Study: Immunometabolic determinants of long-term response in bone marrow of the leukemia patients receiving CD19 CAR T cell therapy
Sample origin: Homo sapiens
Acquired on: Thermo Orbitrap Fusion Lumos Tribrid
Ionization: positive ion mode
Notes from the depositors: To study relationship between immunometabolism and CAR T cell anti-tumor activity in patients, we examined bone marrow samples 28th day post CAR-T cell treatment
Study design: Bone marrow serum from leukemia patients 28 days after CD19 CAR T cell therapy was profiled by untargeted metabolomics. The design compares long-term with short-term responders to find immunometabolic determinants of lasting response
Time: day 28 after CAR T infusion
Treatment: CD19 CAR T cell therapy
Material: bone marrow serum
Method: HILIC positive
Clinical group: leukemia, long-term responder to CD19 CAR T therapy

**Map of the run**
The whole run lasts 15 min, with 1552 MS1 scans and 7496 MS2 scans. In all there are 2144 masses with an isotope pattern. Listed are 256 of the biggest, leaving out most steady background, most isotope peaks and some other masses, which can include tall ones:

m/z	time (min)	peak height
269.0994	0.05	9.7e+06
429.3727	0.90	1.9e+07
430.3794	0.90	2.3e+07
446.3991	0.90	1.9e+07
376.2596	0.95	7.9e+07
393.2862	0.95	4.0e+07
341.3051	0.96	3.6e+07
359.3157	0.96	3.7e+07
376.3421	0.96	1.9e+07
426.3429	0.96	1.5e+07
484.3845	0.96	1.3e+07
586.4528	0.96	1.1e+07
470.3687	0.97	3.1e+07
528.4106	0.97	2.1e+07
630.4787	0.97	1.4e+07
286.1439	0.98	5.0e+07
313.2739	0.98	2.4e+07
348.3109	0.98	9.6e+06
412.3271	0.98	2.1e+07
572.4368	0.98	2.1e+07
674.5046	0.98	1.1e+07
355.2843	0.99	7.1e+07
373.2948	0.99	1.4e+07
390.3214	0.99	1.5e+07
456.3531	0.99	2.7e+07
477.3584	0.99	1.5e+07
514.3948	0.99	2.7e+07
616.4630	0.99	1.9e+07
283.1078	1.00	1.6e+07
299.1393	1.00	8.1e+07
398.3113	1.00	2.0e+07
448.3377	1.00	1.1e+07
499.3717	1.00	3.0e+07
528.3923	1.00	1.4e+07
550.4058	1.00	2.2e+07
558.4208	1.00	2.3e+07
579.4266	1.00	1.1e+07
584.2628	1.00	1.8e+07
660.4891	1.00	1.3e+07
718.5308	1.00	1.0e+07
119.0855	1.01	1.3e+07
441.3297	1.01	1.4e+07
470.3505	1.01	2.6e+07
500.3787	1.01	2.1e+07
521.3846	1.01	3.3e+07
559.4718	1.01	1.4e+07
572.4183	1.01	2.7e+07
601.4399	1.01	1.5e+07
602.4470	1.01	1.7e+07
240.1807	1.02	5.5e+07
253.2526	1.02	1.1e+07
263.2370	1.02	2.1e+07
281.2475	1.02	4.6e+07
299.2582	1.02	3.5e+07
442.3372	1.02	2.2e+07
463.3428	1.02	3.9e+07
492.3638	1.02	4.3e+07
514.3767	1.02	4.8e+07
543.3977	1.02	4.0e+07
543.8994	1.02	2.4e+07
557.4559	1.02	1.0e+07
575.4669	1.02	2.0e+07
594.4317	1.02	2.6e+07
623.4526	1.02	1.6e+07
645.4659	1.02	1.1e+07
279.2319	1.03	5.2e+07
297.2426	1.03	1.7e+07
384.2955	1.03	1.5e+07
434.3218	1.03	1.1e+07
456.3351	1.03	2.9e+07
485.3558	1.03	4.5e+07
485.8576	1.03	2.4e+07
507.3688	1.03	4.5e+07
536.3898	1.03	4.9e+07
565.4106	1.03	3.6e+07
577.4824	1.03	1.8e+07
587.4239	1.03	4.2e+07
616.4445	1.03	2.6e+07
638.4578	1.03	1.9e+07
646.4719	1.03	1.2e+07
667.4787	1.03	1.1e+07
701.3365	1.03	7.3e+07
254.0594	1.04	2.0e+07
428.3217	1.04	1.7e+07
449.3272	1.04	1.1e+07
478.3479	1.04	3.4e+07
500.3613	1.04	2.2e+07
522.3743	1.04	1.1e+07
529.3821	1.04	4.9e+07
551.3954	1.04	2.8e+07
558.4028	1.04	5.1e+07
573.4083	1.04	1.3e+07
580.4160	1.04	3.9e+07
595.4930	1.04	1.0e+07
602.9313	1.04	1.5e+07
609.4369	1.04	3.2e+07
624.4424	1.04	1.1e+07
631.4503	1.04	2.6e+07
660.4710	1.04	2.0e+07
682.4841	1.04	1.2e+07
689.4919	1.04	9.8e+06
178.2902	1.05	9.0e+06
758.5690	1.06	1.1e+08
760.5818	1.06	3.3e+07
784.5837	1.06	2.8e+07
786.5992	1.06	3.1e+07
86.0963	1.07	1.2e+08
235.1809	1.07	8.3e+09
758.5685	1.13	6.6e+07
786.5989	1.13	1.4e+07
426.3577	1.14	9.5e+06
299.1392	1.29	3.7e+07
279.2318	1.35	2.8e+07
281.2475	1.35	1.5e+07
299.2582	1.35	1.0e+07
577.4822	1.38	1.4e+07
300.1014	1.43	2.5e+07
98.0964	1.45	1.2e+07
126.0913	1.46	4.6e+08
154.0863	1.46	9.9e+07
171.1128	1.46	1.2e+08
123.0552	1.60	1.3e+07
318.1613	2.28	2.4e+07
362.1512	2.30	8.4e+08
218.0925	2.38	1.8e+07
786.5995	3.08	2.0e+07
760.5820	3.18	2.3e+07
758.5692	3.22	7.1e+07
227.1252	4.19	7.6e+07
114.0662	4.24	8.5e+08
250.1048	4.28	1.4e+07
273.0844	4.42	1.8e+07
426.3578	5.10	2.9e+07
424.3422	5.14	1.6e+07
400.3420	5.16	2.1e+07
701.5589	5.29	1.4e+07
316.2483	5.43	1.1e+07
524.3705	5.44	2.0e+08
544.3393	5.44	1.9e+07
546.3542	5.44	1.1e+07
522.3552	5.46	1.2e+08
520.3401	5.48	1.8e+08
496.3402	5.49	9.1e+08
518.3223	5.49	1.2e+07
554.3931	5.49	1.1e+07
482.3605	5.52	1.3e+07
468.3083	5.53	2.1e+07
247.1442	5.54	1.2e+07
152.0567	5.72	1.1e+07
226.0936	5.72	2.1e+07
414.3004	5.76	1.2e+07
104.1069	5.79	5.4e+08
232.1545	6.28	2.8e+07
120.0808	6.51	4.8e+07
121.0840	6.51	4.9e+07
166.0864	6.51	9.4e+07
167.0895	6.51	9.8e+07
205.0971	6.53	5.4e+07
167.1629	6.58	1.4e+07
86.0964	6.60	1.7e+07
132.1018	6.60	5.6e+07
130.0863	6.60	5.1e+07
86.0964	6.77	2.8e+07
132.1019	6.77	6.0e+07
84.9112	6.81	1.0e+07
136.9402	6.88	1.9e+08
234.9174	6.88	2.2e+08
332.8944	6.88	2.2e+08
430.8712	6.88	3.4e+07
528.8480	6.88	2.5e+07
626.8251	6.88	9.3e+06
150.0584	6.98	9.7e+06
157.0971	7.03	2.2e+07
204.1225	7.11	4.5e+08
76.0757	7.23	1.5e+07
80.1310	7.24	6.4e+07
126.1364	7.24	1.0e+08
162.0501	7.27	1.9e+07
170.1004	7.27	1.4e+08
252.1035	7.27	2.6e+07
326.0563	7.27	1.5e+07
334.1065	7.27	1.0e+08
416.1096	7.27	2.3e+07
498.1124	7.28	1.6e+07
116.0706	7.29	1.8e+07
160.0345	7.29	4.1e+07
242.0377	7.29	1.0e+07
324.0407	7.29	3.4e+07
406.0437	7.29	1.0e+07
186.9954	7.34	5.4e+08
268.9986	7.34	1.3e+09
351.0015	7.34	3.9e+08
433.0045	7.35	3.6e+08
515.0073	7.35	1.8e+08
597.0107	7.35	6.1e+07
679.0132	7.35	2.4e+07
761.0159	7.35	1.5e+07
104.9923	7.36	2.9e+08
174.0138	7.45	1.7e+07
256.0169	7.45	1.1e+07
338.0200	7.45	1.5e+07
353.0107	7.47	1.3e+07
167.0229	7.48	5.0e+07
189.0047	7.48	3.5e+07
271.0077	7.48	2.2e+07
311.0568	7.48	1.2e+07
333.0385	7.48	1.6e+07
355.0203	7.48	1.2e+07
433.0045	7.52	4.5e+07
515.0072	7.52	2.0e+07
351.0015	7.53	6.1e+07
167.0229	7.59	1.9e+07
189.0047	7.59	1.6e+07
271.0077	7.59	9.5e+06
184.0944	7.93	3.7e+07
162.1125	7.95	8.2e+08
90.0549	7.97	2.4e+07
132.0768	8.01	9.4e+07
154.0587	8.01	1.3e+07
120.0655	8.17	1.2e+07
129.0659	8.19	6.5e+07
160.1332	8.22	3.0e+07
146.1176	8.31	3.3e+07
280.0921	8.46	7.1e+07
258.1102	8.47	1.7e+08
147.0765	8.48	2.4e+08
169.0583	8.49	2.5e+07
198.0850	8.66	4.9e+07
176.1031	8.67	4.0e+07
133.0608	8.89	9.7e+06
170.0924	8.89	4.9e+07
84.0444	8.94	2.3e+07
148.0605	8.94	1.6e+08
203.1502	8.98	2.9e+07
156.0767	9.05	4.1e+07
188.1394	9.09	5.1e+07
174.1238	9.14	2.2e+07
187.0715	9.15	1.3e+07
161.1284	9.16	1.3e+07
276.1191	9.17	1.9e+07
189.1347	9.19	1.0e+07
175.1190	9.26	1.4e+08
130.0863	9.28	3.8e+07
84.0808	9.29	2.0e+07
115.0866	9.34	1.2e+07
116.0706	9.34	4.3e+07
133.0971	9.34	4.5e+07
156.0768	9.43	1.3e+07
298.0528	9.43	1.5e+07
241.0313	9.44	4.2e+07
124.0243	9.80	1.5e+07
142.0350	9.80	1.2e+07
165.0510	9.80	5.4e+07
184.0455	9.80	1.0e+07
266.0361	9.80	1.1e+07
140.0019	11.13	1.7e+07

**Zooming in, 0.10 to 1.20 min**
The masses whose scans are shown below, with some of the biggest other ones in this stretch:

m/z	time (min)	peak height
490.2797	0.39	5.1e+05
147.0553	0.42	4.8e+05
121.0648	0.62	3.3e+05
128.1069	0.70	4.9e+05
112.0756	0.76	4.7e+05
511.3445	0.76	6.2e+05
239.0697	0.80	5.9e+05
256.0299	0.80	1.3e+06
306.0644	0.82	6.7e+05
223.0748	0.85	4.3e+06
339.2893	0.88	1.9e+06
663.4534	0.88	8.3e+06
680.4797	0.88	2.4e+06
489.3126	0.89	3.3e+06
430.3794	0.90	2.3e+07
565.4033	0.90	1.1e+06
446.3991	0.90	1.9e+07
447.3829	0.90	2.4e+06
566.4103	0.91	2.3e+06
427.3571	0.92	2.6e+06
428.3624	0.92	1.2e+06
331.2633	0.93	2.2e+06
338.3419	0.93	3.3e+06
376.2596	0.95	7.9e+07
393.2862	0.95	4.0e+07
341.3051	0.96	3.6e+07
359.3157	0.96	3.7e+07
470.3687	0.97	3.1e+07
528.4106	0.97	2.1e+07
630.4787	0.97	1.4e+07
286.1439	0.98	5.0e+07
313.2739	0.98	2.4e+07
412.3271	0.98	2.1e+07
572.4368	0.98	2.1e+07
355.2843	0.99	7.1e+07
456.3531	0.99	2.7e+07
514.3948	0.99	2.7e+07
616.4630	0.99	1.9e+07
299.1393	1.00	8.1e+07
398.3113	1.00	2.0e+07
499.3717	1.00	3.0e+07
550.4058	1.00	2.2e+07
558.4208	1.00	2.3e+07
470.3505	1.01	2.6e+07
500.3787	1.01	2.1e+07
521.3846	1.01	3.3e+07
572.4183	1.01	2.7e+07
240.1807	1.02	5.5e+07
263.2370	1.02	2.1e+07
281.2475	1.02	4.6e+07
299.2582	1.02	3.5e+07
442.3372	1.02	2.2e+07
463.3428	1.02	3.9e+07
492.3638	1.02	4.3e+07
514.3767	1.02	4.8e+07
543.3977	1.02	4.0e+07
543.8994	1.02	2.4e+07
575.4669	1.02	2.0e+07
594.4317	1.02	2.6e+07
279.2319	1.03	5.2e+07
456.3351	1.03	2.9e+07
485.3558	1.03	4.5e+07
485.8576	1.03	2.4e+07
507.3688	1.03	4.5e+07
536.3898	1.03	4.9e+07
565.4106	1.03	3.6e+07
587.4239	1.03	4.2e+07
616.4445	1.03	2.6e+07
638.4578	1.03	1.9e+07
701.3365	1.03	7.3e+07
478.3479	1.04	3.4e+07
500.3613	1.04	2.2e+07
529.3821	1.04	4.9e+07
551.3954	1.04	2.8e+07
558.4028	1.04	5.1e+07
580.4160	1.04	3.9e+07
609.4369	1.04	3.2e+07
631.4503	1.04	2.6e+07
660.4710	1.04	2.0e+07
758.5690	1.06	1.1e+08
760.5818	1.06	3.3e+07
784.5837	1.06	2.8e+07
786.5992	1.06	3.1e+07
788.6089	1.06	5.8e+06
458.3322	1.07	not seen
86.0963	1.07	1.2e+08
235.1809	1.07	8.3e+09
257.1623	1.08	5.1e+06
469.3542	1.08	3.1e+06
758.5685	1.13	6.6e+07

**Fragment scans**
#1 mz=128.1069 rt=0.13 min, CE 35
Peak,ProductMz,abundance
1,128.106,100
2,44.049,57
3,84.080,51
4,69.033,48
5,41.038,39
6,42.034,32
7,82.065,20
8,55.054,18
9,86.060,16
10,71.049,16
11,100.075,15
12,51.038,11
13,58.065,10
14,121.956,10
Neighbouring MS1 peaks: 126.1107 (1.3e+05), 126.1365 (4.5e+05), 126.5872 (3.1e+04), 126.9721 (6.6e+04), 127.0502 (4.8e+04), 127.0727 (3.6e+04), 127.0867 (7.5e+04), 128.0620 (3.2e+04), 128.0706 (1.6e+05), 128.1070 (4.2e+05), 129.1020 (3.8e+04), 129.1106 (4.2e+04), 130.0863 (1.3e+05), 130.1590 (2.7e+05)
Ion formula C7H14NO+; adduct and structure open.
Peaks:
- 128.106 = C7H14NO+ (precursor)
- 100.075 = C5H10NO+ (C2H4 lost)
- 86.060 = C4H8NO+ (C3H6 lost)
- 84.080 = C5H10N+ (C2H4O lost)
- 82.065 = C5H8N+ (C2H6O lost)
- 71.049 = C4H7O+ (C3H7N lost)
- 69.033 = C4H5O+ (C3H9N lost)
- 58.065 = C3H8N+ (C4H6O lost)
- 55.054 = C4H7+ (C3H7NO lost)
- 44.049 = C2H6N+ (C5H8O lost)
- 42.034 = C2H4N+ (C5H10O lost)
- 41.038 = C3H5+ (C4H9NO lost)

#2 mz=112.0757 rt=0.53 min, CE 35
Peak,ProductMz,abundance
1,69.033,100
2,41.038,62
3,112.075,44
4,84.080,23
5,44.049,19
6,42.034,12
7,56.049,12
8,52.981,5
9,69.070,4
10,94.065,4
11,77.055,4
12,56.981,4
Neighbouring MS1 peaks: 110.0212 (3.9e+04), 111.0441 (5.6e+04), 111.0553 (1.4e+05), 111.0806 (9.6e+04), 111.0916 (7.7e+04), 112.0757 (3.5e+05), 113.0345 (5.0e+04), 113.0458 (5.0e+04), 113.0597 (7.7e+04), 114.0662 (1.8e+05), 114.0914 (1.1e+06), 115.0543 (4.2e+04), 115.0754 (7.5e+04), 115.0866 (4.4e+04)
Ion formula C6H10NO+; adduct and structure open.
Peaks:
- 112.075 = C6H10NO+ (precursor)
- 94.065 = C6H8N+ (H2O lost)
- 84.080 = C5H10N+ (CO lost)
- 69.070 = C5H9+ (HNCO lost)
- 69.033 = C4H5O+ (C2H5N lost)
- 56.049 = C3H6N+ (C3H4O lost)
- 44.049 = C2H6N+ (C4H4O lost)
- 42.034 = C2H4N+ (C4H6O lost)
- 41.038 = C3H5+ (C3H5NO lost)

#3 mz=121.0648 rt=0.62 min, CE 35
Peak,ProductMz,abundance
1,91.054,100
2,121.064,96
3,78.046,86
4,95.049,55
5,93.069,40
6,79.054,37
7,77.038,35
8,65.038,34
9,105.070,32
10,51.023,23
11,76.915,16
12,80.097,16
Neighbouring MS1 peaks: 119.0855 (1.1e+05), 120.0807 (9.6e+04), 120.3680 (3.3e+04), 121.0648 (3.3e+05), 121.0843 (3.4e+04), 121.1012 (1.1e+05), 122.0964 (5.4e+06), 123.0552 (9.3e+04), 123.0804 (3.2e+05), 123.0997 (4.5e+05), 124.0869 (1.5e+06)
Ion formula C8H9O+; adduct and structure open.
Peaks:
- 121.064 = C8H9O+ (precursor)
- 95.049 = C6H7O+ (C2H2 lost)
- 93.069 = C7H9+ (CO lost)
- 91.054 = C7H7+ (CH2O lost)
- 79.054 = C6H7+ (C2H2O lost)
- 78.046 = C6H6+•
- 77.038 = C6H5+ (C2H4O lost)
- 65.038 = C5H5+ (C3H4O lost)
- 51.023 = C4H3+ (C4H6O lost)

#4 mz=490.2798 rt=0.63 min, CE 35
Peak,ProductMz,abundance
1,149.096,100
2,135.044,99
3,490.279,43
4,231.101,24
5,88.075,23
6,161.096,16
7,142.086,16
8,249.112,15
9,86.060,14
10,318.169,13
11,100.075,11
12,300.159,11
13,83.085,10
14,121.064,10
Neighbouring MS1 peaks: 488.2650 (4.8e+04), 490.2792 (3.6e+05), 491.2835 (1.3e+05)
Ion formula C27H40NO7+; adduct and structure open.
Peaks:
- 490.279 = C27H40NO7+ (precursor)
- 318.169 = C18H24NO4+
- 300.159 = C18H22NO3+
- 249.112 = C14H17O4+
- 231.101 = C14H15O3+
- 161.096 = C11H13O+
- 149.096 = C10H13O+
- 142.086 = C7H12NO2+
- 135.044 = C8H7O2+
- 121.064 = C8H9O+
- 100.075 = C5H10NO+
- 88.075 = C4H10NO+
- 86.060 = C4H8NO+
- 83.085 = C6H11+

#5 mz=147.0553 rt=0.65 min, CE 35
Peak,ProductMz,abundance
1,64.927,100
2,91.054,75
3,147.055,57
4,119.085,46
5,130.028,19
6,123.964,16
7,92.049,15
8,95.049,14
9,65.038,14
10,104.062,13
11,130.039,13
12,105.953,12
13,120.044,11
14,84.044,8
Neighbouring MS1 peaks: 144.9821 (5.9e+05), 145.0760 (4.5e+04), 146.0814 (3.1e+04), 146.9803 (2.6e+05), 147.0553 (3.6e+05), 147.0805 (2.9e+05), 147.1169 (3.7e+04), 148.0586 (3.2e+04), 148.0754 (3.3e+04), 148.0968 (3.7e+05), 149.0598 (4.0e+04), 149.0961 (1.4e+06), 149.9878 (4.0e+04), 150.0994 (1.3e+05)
C8H7N2O+; most likely C8H6N2O as [M+H]+. No structure assigned. The spectrum may be mixed.

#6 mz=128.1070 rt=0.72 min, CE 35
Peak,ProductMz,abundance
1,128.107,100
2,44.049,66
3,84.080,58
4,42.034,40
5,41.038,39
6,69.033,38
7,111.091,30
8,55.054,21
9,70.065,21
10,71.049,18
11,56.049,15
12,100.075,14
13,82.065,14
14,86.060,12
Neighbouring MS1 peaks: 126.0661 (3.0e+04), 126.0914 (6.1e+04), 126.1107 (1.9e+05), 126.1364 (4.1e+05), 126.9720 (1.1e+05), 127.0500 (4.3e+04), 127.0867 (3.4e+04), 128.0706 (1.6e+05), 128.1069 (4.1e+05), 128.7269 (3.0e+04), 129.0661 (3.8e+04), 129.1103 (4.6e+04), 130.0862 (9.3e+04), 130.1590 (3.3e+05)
Ion formula C7H14NO+; adduct and structure open.
Peaks:
- 128.107 = C7H14NO+ (precursor)
- 100.075 = C5H10NO+ (C2H4 lost)
- 86.060 = C4H8NO+ (C3H6 lost)
- 84.080 = C5H10N+ (C2H4O lost)
- 82.065 = C5H8N+ (C2H6O lost)
- 71.049 = C4H7O+ (C3H7N lost)
- 70.065 = C4H8N+ (C3H6O lost)
- 69.033 = C4H5O+ (C3H9N lost)
- 56.049 = C3H6N+ (C4H8O lost)
- 55.054 = C4H7+ (C3H7NO lost)
- 44.049 = C2H6N+ (C5H8O lost)
- 42.034 = C2H4N+ (C5H10O lost)
- 41.038 = C3H5+ (C4H9NO lost)

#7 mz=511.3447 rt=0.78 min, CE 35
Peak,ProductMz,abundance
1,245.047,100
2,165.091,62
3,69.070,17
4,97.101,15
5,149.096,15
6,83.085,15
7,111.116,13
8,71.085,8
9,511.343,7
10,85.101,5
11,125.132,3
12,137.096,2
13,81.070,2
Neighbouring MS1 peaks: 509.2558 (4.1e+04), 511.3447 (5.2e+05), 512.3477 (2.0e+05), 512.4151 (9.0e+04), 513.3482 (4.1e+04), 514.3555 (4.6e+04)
C29H51O5S+; most likely C29H50O5S as [M+H]+. No structure assigned.
Peaks:
- 511.343 = C29H51O5S+ (precursor)
- 245.047 = C10H13O5S+
- 165.091 = C10H13O2+
- 149.096 = C10H13O+
- 111.116 = C8H15+
- 97.101 = C7H13+
- 85.101 = C6H13+
- 83.085 = C6H11+
- 71.085 = C5H11+
- 69.070 = C5H9+
Candidates for C29H50O5S [M+H]+, with the chance of each:
- Cc1c(C)c2c(c(C)c1OS(=O)(=O)O)CCC(C)(CCCC(C)CCCC(C)CCCC(C)C)O2 (in silico) 0.19
- other 0.81

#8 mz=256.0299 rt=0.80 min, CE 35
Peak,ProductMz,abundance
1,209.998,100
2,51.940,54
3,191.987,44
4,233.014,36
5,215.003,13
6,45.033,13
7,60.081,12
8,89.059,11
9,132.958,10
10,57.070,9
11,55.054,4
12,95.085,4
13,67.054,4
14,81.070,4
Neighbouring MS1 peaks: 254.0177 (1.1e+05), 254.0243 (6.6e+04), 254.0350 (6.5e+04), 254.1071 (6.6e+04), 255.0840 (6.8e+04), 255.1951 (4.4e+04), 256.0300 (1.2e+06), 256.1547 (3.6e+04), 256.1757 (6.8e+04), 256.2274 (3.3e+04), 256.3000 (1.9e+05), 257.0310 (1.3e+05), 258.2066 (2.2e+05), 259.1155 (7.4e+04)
Fragments with one fitting formula: 45.033 C2H5O+. No confident formula. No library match.

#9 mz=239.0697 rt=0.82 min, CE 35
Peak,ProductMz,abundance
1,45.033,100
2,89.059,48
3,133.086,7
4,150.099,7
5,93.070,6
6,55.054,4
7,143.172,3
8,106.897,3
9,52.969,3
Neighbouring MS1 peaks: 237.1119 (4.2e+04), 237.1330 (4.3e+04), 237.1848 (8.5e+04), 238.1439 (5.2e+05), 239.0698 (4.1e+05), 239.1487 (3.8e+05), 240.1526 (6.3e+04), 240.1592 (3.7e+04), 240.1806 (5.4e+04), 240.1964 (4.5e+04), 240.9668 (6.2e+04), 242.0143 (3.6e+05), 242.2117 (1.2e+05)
Tentative formulas, best first: C7H15N2O5S+ 0.76; C15H11O3+ 0.21. Top candidate: [M+H]+ of C7H14N2O5S. If C7H15N2O5S+: fragments: 133.086 C6H13O3+, 93.070 C7H9+, 89.059 C4H9O2+, 55.054 C4H7+, 45.033 C2H5O+. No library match. The spectrum may be mixed.

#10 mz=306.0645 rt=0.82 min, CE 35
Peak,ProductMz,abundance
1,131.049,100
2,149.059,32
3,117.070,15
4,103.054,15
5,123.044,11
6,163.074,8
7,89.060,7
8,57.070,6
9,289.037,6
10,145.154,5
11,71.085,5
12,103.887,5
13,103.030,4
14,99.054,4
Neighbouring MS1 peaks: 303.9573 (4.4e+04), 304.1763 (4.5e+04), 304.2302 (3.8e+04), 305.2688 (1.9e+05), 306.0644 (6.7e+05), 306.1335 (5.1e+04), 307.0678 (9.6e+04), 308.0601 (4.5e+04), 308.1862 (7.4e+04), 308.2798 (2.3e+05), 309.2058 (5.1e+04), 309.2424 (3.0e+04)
Precursor ion composition C11H16NO7S+; no structure assigned.
Peaks:
- 289.037 = C11H13O7S+ (NH3 lost)
- 163.074 = C10H11O2+
- 149.059 = C9H9O2+
- 131.049 = C9H7O+
- 123.044 = C7H7O2+
- 117.070 = C9H9+
- 103.054 = C8H7+
- 89.060 = C4H9O2+
- 71.085 = C5H11+
- 57.070 = C4H9+

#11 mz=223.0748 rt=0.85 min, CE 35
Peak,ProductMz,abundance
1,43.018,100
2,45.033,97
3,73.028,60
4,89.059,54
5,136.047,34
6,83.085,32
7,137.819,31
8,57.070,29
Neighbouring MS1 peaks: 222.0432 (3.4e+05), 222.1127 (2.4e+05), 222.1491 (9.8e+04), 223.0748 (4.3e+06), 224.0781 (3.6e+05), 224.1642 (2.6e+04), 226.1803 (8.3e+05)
C7H15N2O4S+; most likely C7H14N2O4S as [M+H]+. No structure assigned.
Peaks:
- 89.059 = C4H9O2+
- 83.085 = C6H11+
- 73.028 = C3H5O2+
- 57.070 = C4H9+
- 45.033 = C2H5O+
- 43.018 = C2H3O+

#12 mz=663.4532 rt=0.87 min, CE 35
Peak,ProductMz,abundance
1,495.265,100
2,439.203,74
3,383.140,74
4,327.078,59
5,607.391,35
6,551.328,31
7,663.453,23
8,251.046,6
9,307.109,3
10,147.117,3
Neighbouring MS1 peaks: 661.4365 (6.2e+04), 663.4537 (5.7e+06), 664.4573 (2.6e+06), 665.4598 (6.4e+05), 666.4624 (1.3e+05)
Ion formula C42H64O4P+; adduct and structure open.
Peaks:
- 663.453 = C42H64O4P+ (precursor)
- 607.391 = C38H56O4P+ (C4H8 lost)
- 551.328 = C34H48O4P+
- 495.265 = C30H40O4P+
- 439.203 = C26H32O4P+
- 383.140 = C22H24O4P+
- 327.078 = C18H16O4P+
- 251.046 = C12H12O4P+

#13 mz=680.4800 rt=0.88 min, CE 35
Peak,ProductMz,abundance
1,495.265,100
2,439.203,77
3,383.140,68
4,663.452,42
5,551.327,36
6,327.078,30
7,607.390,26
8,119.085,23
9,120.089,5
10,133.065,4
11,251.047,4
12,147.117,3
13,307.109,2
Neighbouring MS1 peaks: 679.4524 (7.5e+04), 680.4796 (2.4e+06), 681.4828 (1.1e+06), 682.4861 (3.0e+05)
Tris(2,4-di-tert-butylphenyl)phosphate, CC(C)(C)c1ccc(OP(=O)(Oc2ccc(C(C)(C)C)cc2C(C)(C)C)Oc2ccc(C(C)(C)C)cc2C(C)(C)C)c(C(C)(C)C)c1 or a close isomer (C42H63O4P, [M+NH4]+). Class: Organic phosphoric acids and derivatives.
Peaks:
- 663.452 = C42H64O4P+ (NH3 lost)
- 607.390 = C38H56O4P+ (C4H11N lost)
- 551.327 = C34H48O4P+
- 495.265 = C30H40O4P+
- 439.203 = C26H32O4P+
- 383.140 = C22H24O4P+
- 327.078 = C18H16O4P+
- 133.065 = C9H9O+
- 119.085 = C9H11+
Candidates for C42H63O4P [M+NH4]+, with the chance of each:
- Tris(2,4-di-tert-butylphenyl)phosphate, CC(C)(C)c1ccc(OP(=O)(Oc2ccc(C(C)(C)C)cc2C(C)(C)C)Oc2ccc(C(C)(C)C)cc2C(C)(C)C)c(C(C)(C)C)c1 0.41
- other 0.59

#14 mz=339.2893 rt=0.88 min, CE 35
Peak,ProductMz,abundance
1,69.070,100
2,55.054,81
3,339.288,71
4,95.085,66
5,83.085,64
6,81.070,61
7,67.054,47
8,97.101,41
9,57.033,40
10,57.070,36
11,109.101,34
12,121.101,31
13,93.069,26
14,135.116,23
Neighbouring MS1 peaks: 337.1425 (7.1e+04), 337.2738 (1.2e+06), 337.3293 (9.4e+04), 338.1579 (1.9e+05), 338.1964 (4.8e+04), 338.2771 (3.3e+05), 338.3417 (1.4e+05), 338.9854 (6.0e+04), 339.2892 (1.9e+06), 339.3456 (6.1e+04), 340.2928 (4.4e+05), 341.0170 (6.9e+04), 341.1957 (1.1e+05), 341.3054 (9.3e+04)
C21H39O3+; most likely C21H40O4 as [M+H-H2O]+. No structure assigned.
Peaks:
- 339.288 = C21H39O3+ (precursor)
- 135.116 = C10H15+
- 121.101 = C9H13+
- 109.101 = C8H13+
- 97.101 = C7H13+
- 95.085 = C7H11+
- 93.069 = C7H9+
- 83.085 = C6H11+
- 81.070 = C6H9+
- 69.070 = C5H9+
- 67.054 = C5H7+
- 57.070 = C4H9+
- 57.033 = C3H5O+
- 55.054 = C4H7+

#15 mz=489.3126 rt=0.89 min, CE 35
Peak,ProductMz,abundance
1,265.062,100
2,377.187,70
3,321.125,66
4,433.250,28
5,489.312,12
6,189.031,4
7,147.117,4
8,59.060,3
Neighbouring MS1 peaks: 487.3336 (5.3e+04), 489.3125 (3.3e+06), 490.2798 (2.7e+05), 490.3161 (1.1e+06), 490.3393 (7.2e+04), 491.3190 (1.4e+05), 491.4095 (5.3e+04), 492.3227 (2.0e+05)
C29H46O4P+; most likely C29H45O4P as [M+H]+. No structure assigned. Class: Organic phosphoric acids and derivatives.
Peaks:
- 489.312 = C29H46O4P+ (precursor)
- 433.250 = C25H38O4P+ (C4H8 lost)
- 377.187 = C21H30O4P+
- 321.125 = C17H22O4P+
- 265.062 = C13H14O4P+

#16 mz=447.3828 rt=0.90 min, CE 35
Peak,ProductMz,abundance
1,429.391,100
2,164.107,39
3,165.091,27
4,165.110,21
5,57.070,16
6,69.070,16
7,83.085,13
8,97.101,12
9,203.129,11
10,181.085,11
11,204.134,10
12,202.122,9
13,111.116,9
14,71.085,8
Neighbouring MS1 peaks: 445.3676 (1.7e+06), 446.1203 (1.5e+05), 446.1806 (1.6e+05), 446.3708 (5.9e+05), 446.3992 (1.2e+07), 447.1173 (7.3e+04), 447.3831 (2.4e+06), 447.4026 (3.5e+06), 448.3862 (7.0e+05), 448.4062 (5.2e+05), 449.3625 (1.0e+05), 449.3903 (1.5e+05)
Ion formula C29H51O3+; adduct and structure open. Another ion of the same compound would help confirm this. Some main peaks are unassigned, so the spectrum may be mixed. The spectrum may be mixed.

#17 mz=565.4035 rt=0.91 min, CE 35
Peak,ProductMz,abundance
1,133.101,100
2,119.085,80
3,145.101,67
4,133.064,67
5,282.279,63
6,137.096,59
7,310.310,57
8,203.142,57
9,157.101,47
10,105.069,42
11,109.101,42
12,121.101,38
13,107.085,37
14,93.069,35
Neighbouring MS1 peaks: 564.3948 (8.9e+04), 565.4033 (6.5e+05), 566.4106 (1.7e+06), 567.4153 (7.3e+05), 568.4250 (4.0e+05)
Fragments with one fitting formula: 157.101 C12H13+, 145.101 C11H13+, 137.096 C9H13O+, 133.101 C10H13+, 121.101 C9H13+, 119.085 C9H11+, 109.101 C8H13+, 107.085 C8H11+, 105.069 C8H9+, 93.069 C7H9+. No confident formula. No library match.

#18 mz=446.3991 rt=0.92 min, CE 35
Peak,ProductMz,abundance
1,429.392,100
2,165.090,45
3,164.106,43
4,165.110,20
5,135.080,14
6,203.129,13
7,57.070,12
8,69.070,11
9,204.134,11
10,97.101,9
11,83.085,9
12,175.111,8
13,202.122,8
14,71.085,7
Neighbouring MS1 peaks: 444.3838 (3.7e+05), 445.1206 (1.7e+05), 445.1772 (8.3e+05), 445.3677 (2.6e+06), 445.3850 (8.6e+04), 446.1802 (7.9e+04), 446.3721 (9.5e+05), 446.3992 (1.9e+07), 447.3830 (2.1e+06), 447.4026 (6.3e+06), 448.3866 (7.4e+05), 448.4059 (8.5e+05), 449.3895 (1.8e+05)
Ion formula C29H52NO2+; adduct and structure open. Another ion of the same compound would help confirm this.
Peaks:
- 203.129 = C13H17NO+•
- 202.122 = C13H16NO+
- 175.111 = C12H15O+
- 165.090 = C10H13O2+
- 164.106 = C10H14NO+
- 135.080 = C9H11O+
- 97.101 = C7H13+
- 83.085 = C6H11+
- 71.085 = C5H11+
- 69.070 = C5H9+
- 57.070 = C4H9+

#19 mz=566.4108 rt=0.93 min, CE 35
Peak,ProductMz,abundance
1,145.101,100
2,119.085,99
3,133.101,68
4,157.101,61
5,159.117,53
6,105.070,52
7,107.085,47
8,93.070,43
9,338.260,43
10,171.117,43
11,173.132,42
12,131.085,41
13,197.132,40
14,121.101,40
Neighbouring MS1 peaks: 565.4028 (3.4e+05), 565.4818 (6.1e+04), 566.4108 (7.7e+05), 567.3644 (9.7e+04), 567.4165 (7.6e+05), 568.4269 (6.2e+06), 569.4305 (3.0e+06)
Fragments with one fitting formula: 173.132 C13H17+, 171.117 C13H15+, 159.117 C12H15+, 157.101 C12H13+, 145.101 C11H13+, 133.101 C10H13+, 131.085 C10H11+, 121.101 C9H13+, 119.085 C9H11+, 107.085 C8H11+, 105.070 C8H9+, 93.070 C7H9+. No confident formula. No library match.

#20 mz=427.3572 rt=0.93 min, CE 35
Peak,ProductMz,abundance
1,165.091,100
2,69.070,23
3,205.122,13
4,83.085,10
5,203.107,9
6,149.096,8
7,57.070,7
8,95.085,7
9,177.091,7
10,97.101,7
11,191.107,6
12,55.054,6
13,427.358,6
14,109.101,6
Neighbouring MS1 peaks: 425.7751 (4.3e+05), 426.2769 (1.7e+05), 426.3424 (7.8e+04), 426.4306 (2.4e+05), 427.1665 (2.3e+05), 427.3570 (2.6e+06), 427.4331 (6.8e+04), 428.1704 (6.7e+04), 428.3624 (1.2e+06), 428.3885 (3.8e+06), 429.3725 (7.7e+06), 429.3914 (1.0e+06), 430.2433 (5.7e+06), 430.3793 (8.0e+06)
C29H47O2+; most likely C29H46O2 as [M+H]+. No structure assigned.
Peaks:
- 427.358 = C29H47O2+ (precursor)
- 205.122 = C13H17O2+
- 203.107 = C13H15O2+
- 191.107 = C12H15O2+
- 177.091 = C11H13O2+
- 165.091 = C10H13O2+
- 149.096 = C10H13O+
- 109.101 = C8H13+
- 97.101 = C7H13+
- 95.085 = C7H11+
- 83.085 = C6H11+
- 69.070 = C5H9+
- 57.070 = C4H9+
- 55.054 = C4H7+
Candidates for C29H46O2 [M+H]+, with the chance of each:
- CC(C)=CCCC(C)=CCCC(C)CCCC1(C)CCc2c(C)c(O)c(C)c(C)c2O1 0.49
- other 0.51

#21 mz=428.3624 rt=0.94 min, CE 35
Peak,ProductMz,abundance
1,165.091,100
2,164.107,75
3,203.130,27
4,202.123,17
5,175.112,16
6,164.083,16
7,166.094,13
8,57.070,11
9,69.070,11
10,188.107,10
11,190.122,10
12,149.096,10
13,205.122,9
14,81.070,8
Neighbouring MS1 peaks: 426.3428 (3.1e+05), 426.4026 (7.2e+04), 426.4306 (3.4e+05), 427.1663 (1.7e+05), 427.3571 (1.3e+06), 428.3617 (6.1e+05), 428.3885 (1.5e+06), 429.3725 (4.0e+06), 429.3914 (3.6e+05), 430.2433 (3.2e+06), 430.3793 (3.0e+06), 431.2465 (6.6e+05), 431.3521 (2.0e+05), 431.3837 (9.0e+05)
Fragments with one fitting formula: 165.091 C10H13O2+, 164.107 C10H14NO+, 149.096 C10H13O+, 81.070 C6H9+, 69.070 C5H9+, 57.070 C4H9+. No confident formula. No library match. The spectrum may be mixed.

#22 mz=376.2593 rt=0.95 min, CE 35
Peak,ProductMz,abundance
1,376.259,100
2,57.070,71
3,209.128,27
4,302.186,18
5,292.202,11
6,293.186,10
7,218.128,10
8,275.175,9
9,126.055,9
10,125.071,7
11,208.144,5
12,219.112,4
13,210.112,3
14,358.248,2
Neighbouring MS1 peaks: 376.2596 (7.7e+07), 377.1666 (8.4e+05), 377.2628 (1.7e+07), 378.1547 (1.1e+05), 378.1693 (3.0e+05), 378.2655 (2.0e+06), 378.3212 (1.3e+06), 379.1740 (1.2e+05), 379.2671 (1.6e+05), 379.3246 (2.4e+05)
Ion formula C21H34N3O3+; adduct and structure open.
Peaks:
- 376.259 = C21H34N3O3+ (precursor)
- 302.186 = C17H24N3O2+ (C4H10O lost)
- 293.186 = C16H25N2O3+ (C5H9N lost)
- 292.202 = C16H26N3O2+ (C5H8O lost)
- 275.175 = C16H23N2O2+
- 219.112 = C12H15N2O2+
- 218.128 = C12H16N3O+
- 210.112 = C11H16NO3+
- 209.128 = C11H17N2O2+
- 208.144 = C11H18N3O+
- 126.055 = C6H8NO2+
- 125.071 = C6H9N2O+
- 57.070 = C4H9+

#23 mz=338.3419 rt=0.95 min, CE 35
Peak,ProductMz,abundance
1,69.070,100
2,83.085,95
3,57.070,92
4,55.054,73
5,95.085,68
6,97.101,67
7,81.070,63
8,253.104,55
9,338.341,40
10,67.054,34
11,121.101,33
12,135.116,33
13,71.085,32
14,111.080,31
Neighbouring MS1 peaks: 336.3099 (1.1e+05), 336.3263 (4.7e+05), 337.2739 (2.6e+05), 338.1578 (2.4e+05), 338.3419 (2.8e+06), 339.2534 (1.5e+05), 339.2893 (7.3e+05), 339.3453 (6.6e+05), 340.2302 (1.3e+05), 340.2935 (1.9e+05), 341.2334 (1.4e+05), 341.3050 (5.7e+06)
C22H44NO+; most likely C22H43NO as [M+H]+. No structure assigned.
Peaks:
- 338.341 = C22H44NO+ (precursor)
- 135.116 = C10H15+
- 121.101 = C9H13+
- 111.080 = C7H11O+
- 97.101 = C7H13+
- 95.085 = C7H11+
- 83.085 = C6H11+
- 81.070 = C6H9+
- 71.085 = C5H11+
- 69.070 = C5H9+
- 67.054 = C5H7+
- 57.070 = C4H9+
- 55.054 = C4H7+

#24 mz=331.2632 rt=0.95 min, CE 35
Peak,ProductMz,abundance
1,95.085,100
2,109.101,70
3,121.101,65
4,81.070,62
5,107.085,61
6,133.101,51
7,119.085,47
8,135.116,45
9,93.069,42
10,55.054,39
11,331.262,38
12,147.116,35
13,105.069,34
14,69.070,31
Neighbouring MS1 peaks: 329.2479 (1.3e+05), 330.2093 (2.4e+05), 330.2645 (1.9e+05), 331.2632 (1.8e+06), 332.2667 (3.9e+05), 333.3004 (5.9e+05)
A weak lead: FA 22:4;O, C22H36O3, [M+H-H2O]+.
Peaks:
- 331.262 = C22H35O2+ (precursor)
- 147.116 = C11H15+
- 135.116 = C10H15+
- 133.101 = C10H13+
- 121.101 = C9H13+
- 119.085 = C9H11+
- 109.101 = C8H13+
- 107.085 = C8H11+
- 105.069 = C8H9+
- 95.085 = C7H11+
- 93.069 = C7H9+
- 81.070 = C6H9+
- 69.070 = C5H9+
- 55.054 = C4H7+

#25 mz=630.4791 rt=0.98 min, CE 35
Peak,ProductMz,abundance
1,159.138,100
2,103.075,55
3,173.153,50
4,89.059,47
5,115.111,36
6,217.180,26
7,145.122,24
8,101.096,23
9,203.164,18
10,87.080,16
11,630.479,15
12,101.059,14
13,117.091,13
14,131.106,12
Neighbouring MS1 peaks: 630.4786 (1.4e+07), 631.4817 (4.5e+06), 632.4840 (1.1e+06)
C31H68NO11+; most likely C31H64O11 as [M+NH4]+. No structure assigned. Class: Organooxygen compounds.
Peaks:
- 630.479 = C31H68NO11+ (precursor)
- 217.180 = C12H25O3+
- 203.164 = C11H23O3+
- 173.153 = C10H21O2+
- 159.138 = C9H19O2+
- 145.122 = C8H17O2+
- 131.106 = C7H15O2+
- 117.091 = C6H13O2+
- 115.111 = C7H15O+
- 103.075 = C5H11O2+
- 101.096 = C6H13O+
- 101.059 = C5H9O2+
- 89.059 = C4H9O2+
- 87.080 = C5H11O+

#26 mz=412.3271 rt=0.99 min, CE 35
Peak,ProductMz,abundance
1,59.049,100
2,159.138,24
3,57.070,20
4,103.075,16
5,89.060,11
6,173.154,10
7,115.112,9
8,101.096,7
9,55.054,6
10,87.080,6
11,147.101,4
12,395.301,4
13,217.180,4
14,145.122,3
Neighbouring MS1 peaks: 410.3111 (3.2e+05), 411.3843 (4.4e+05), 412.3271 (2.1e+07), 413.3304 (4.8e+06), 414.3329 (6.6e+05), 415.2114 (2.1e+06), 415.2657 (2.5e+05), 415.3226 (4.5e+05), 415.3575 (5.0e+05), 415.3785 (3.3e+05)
C20H46NO7+; most likely C20H42O7 as [M+NH4]+. No structure assigned.
Peaks:
- 173.154 = C10H21O2+
- 159.138 = C9H19O2+
- 147.101 = C7H15O3+
- 115.112 = C7H15O+
- 103.075 = C5H11O2+
- 101.096 = C6H13O+
- 89.060 = C4H9O2+
- 87.080 = C5H11O+
- 59.049 = C3H7O+
- 57.070 = C4H9+
- 55.054 = C4H7+

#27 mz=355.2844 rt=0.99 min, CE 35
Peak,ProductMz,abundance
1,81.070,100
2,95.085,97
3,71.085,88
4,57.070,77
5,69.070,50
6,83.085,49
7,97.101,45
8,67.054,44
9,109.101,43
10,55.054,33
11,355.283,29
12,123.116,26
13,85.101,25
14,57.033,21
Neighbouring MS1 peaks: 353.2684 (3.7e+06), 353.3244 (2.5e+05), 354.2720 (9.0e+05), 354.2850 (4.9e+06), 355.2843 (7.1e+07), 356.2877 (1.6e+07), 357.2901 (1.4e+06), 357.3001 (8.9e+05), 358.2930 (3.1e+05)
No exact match. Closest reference: MG 18:1 ([M+H-H2O]+ 339.2894), shifted by +15.9949 (+O). 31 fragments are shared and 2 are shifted. That gives C21H39O4+. Most simply an extra oxygen (hydroxylated or oxidized form), position undetermined. The scaffold is a hypothesis.
Peaks:
- 355.283 = C21H39O4+ (precursor)
- 123.116 = C9H15+
- 109.101 = C8H13+
- 97.101 = C7H13+
- 95.085 = C7H11+
- 85.101 = C6H13+
- 83.085 = C6H11+
- 81.070 = C6H9+
- 71.085 = C5H11+
- 69.070 = C5H9+
- 67.054 = C5H7+
- 57.070 = C4H9+
- 57.033 = C3H5O+
- 55.054 = C4H7+

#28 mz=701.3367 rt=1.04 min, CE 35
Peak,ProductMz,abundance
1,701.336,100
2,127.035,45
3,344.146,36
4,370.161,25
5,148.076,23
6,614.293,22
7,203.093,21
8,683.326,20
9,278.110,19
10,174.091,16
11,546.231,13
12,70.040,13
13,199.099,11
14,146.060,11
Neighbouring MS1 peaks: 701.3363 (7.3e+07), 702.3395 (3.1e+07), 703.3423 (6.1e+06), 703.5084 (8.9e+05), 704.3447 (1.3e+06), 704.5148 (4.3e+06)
C37H42F2N8O4, [M+H]+: Posaconazole or an isomer (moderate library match). CCC(C(C)O)n1ncn(-c2ccc(N3CCN(c4ccc(OCC5COC(Cn6cncn6)(c6ccc(F)cc6F)C5)cc4)CC3)cc2)c1=O.
Peaks:
- 701.336 = C37H43F2N8O4+ (precursor)
- 683.326 = C37H41F2N8O3+ (H2O lost)
- 614.293 = C35H38F2N5O3+ (C2H5N3O lost)
- 278.110 = C14H14F2N3O+

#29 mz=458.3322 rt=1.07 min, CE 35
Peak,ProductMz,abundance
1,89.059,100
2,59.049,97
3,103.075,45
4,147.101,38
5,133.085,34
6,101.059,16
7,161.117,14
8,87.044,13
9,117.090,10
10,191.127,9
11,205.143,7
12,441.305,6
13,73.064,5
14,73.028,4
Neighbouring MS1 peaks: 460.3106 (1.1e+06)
C21H48NO9+; most likely C21H44O9 as [M+NH4]+. No structure assigned.
Peaks:
- 441.305 = C21H45O9+ (NH3 lost)
- 205.143 = C10H21O4+
- 191.127 = C9H19O4+
- 161.117 = C8H17O3+
- 147.101 = C7H15O3+
- 133.085 = C6H13O3+
- 117.090 = C6H13O2+
- 103.075 = C5H11O2+
- 101.059 = C5H9O2+
- 89.059 = C4H9O2+
- 87.044 = C4H7O2+
- 73.064 = C4H9O+
- 59.049 = C3H7O+
Candidates for C21H44O9 [M+NH4]+, with the chance of each:
- CCCCOCCOCCOCCOCCOCCOCCOCCOCCOC 0.17
- other 0.83

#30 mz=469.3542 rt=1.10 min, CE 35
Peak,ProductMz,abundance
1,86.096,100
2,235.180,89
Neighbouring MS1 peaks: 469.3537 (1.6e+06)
Ion formula C28H45N4O2+; adduct and structure open.
Peaks:
- 235.180 = C14H23N2O+
- 86.096 = C5H12N+

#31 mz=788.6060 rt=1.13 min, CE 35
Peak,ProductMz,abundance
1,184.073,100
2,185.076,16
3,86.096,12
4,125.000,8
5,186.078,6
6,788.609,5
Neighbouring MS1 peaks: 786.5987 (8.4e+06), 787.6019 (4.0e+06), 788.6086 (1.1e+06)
Tentative composition C44H85NO8P+. What was isolated is the M+2 isotope of that ion.

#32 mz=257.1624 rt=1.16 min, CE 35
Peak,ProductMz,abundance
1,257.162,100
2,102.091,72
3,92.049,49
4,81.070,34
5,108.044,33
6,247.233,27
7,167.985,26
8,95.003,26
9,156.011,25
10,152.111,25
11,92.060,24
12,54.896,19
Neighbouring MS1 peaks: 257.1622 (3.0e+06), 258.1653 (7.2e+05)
C14H22N2NaO+; most likely C14H22N2O as [M+Na]+. No structure assigned. Another ion of the same compound would help confirm this.
Peaks:
- 257.162 = C14H22N2NaO+ (precursor)
- 108.044 = C6H6NO+
- 102.091 = C5H12NO+
- 92.049 = C6H6N+
- 81.070 = C6H9+

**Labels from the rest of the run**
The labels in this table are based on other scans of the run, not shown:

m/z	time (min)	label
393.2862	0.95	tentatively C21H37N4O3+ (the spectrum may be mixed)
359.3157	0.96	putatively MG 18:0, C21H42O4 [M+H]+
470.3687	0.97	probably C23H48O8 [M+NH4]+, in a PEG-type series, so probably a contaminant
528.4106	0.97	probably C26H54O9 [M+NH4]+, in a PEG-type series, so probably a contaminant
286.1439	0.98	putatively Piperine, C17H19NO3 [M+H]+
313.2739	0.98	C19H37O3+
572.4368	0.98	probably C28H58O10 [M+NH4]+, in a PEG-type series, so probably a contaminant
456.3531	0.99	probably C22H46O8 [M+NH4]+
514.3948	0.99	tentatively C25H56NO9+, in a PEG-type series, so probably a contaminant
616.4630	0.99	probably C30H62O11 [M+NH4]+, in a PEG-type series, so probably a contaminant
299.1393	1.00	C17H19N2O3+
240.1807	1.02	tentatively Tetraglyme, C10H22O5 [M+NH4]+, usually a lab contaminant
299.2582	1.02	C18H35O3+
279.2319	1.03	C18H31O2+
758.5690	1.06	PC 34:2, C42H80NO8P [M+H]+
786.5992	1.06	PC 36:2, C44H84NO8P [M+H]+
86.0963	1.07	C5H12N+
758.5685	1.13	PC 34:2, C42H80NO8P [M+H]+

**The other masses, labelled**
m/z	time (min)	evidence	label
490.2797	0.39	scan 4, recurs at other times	C27H40NO7+ (perhaps background, or a peak's tail)
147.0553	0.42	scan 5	probably C8H6N2O [M+H]+ (the spectrum may be mixed)
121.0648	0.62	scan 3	C8H9O+
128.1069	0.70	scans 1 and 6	C7H14NO+
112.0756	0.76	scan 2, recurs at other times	C6H10NO+ (perhaps background, or a peak's tail)
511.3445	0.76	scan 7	probably C29H50O5S [M+H]+
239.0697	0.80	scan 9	unknown
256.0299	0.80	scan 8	unknown
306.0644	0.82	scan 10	C11H16NO7S+
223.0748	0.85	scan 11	probably C7H14N2O4S [M+H]+
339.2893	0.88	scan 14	probably C21H40O4 [M+H-H2O]+
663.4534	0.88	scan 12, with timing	probably [M+H]+ of the molecule that gives 680.4797 (Tris(2,4-di-tert-butylphenyl)phosphate or an isomer), usually a lab contaminant
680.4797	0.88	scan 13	Tris(2,4-di-tert-butylphenyl)phosphate or an isomer, C42H63O4P [M+NH4]+, usually a lab contaminant
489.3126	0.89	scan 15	probably C29H45O4P [M+H]+
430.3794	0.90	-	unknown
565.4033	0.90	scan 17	unknown
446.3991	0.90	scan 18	probably C29H52NO2+
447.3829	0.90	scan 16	probably C29H51O3+ (the spectrum may be mixed)
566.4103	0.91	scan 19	unknown
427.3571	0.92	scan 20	probably C29H46O2 [M+H]+
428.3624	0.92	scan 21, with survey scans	probably an isotope peak of 427.3571
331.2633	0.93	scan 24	tentatively FA 22:4;O, C22H36O3 [M+H-H2O]+
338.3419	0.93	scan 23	probably C22H43NO [M+H]+
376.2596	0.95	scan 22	C21H34N3O3+
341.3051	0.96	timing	probably [M+H-H2O]+ of the molecule that gives 359.3157 (putatively MG 18:0)
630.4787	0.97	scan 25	probably C31H64O11 [M+NH4]+, in a PEG-type series, so probably a contaminant
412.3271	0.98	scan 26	probably C20H42O7 [M+NH4]+
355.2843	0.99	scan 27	C21H39O4+
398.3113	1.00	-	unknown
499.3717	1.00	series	probably an ethoxylated polymer, in a series 44.026 Da apart in neutral mass
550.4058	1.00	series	probably an ethoxylated polymer, in a series 44.026 Da apart in neutral mass
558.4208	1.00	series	probably an ethoxylated polymer, in a series 44.026 Da apart in neutral mass
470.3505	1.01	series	probably an ethoxylated polymer, in a series 44.026 Da apart in neutral mass
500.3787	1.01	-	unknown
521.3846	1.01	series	probably an ethoxylated polymer, in a series 44.026 Da apart in neutral mass
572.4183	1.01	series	probably an ethoxylated polymer, in a series 44.026 Da apart in neutral mass
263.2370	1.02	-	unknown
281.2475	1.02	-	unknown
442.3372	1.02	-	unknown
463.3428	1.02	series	probably an ethoxylated polymer, in a series 44.026 Da apart in neutral mass
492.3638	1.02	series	probably an ethoxylated polymer, in a series 44.026 Da apart in neutral mass
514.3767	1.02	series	probably an ethoxylated polymer, in a series 44.026 Da apart in neutral mass
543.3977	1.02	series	probably an ethoxylated polymer, in a series 44.026 Da apart in neutral mass
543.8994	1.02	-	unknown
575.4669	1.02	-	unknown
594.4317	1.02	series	probably an ethoxylated polymer, in a series 44.026 Da apart in neutral mass
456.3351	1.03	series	probably an ethoxylated polymer, in a series 44.026 Da apart in neutral mass
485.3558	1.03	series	probably an ethoxylated polymer, in a series 44.026 Da apart in neutral mass
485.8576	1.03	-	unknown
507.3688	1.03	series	probably an ethoxylated polymer, in a series 44.026 Da apart in neutral mass
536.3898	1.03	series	probably an ethoxylated polymer, in a series 44.026 Da apart in neutral mass
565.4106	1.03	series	probably an ethoxylated polymer, in a series 44.026 Da apart in neutral mass
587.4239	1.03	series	probably an ethoxylated polymer, in a series 44.026 Da apart in neutral mass
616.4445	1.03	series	probably an ethoxylated polymer, in a series 44.026 Da apart in neutral mass
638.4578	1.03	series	probably an ethoxylated polymer, in a series 44.026 Da apart in neutral mass
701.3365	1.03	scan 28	tentatively Posaconazole or an isomer, C37H42F2N8O4 [M+H]+
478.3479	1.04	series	probably an ethoxylated polymer, in a series 44.026 Da apart in neutral mass
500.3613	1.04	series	probably an ethoxylated polymer, in a series 44.026 Da apart in neutral mass
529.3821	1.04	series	probably an ethoxylated polymer, in a series 44.026 Da apart in neutral mass
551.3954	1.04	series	probably an ethoxylated polymer, in a series 44.026 Da apart in neutral mass
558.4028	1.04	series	probably an ethoxylated polymer, in a series 44.026 Da apart in neutral mass
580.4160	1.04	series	probably an ethoxylated polymer, in a series 44.026 Da apart in neutral mass
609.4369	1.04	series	probably an ethoxylated polymer, in a series 44.026 Da apart in neutral mass
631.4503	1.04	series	probably an ethoxylated polymer, in a series 44.026 Da apart in neutral mass
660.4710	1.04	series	probably an ethoxylated polymer, in a series 44.026 Da apart in neutral mass
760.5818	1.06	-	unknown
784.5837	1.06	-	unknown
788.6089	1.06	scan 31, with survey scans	probably an isotope peak of 786.5992
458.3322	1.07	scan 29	probably C21H44O9 [M+NH4]+ (not in the survey scan, so doubtful)
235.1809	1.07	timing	probably [M+H]+ of the molecule that gives 257.1623 (C14H22N2O)
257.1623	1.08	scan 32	probably C14H22N2O [M+Na]+
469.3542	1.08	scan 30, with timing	probably [2M+H]+ of the molecule that gives 257.1623 (C14H22N2O)

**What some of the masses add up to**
- At 0.88 min, 2 masses probably come from one molecule, Tris(2,4-di-tert-butylphenyl)phosphate or an isomer (C42H63O4P), usually a lab contaminant: 680.4797 [M+NH4]+ and 663.4534 [M+H]+.
- At 0.96 min, 2 masses probably come from one molecule, putatively MG 18:0 (C21H42O4): 359.3157 [M+H]+ and 341.3051 [M+H-H2O]+.
- At 1.08 min, 3 masses probably come from one molecule, C14H22N2O: 257.1623 [M+Na]+, 235.1809 [M+H]+ and 469.3542 [2M+H]+.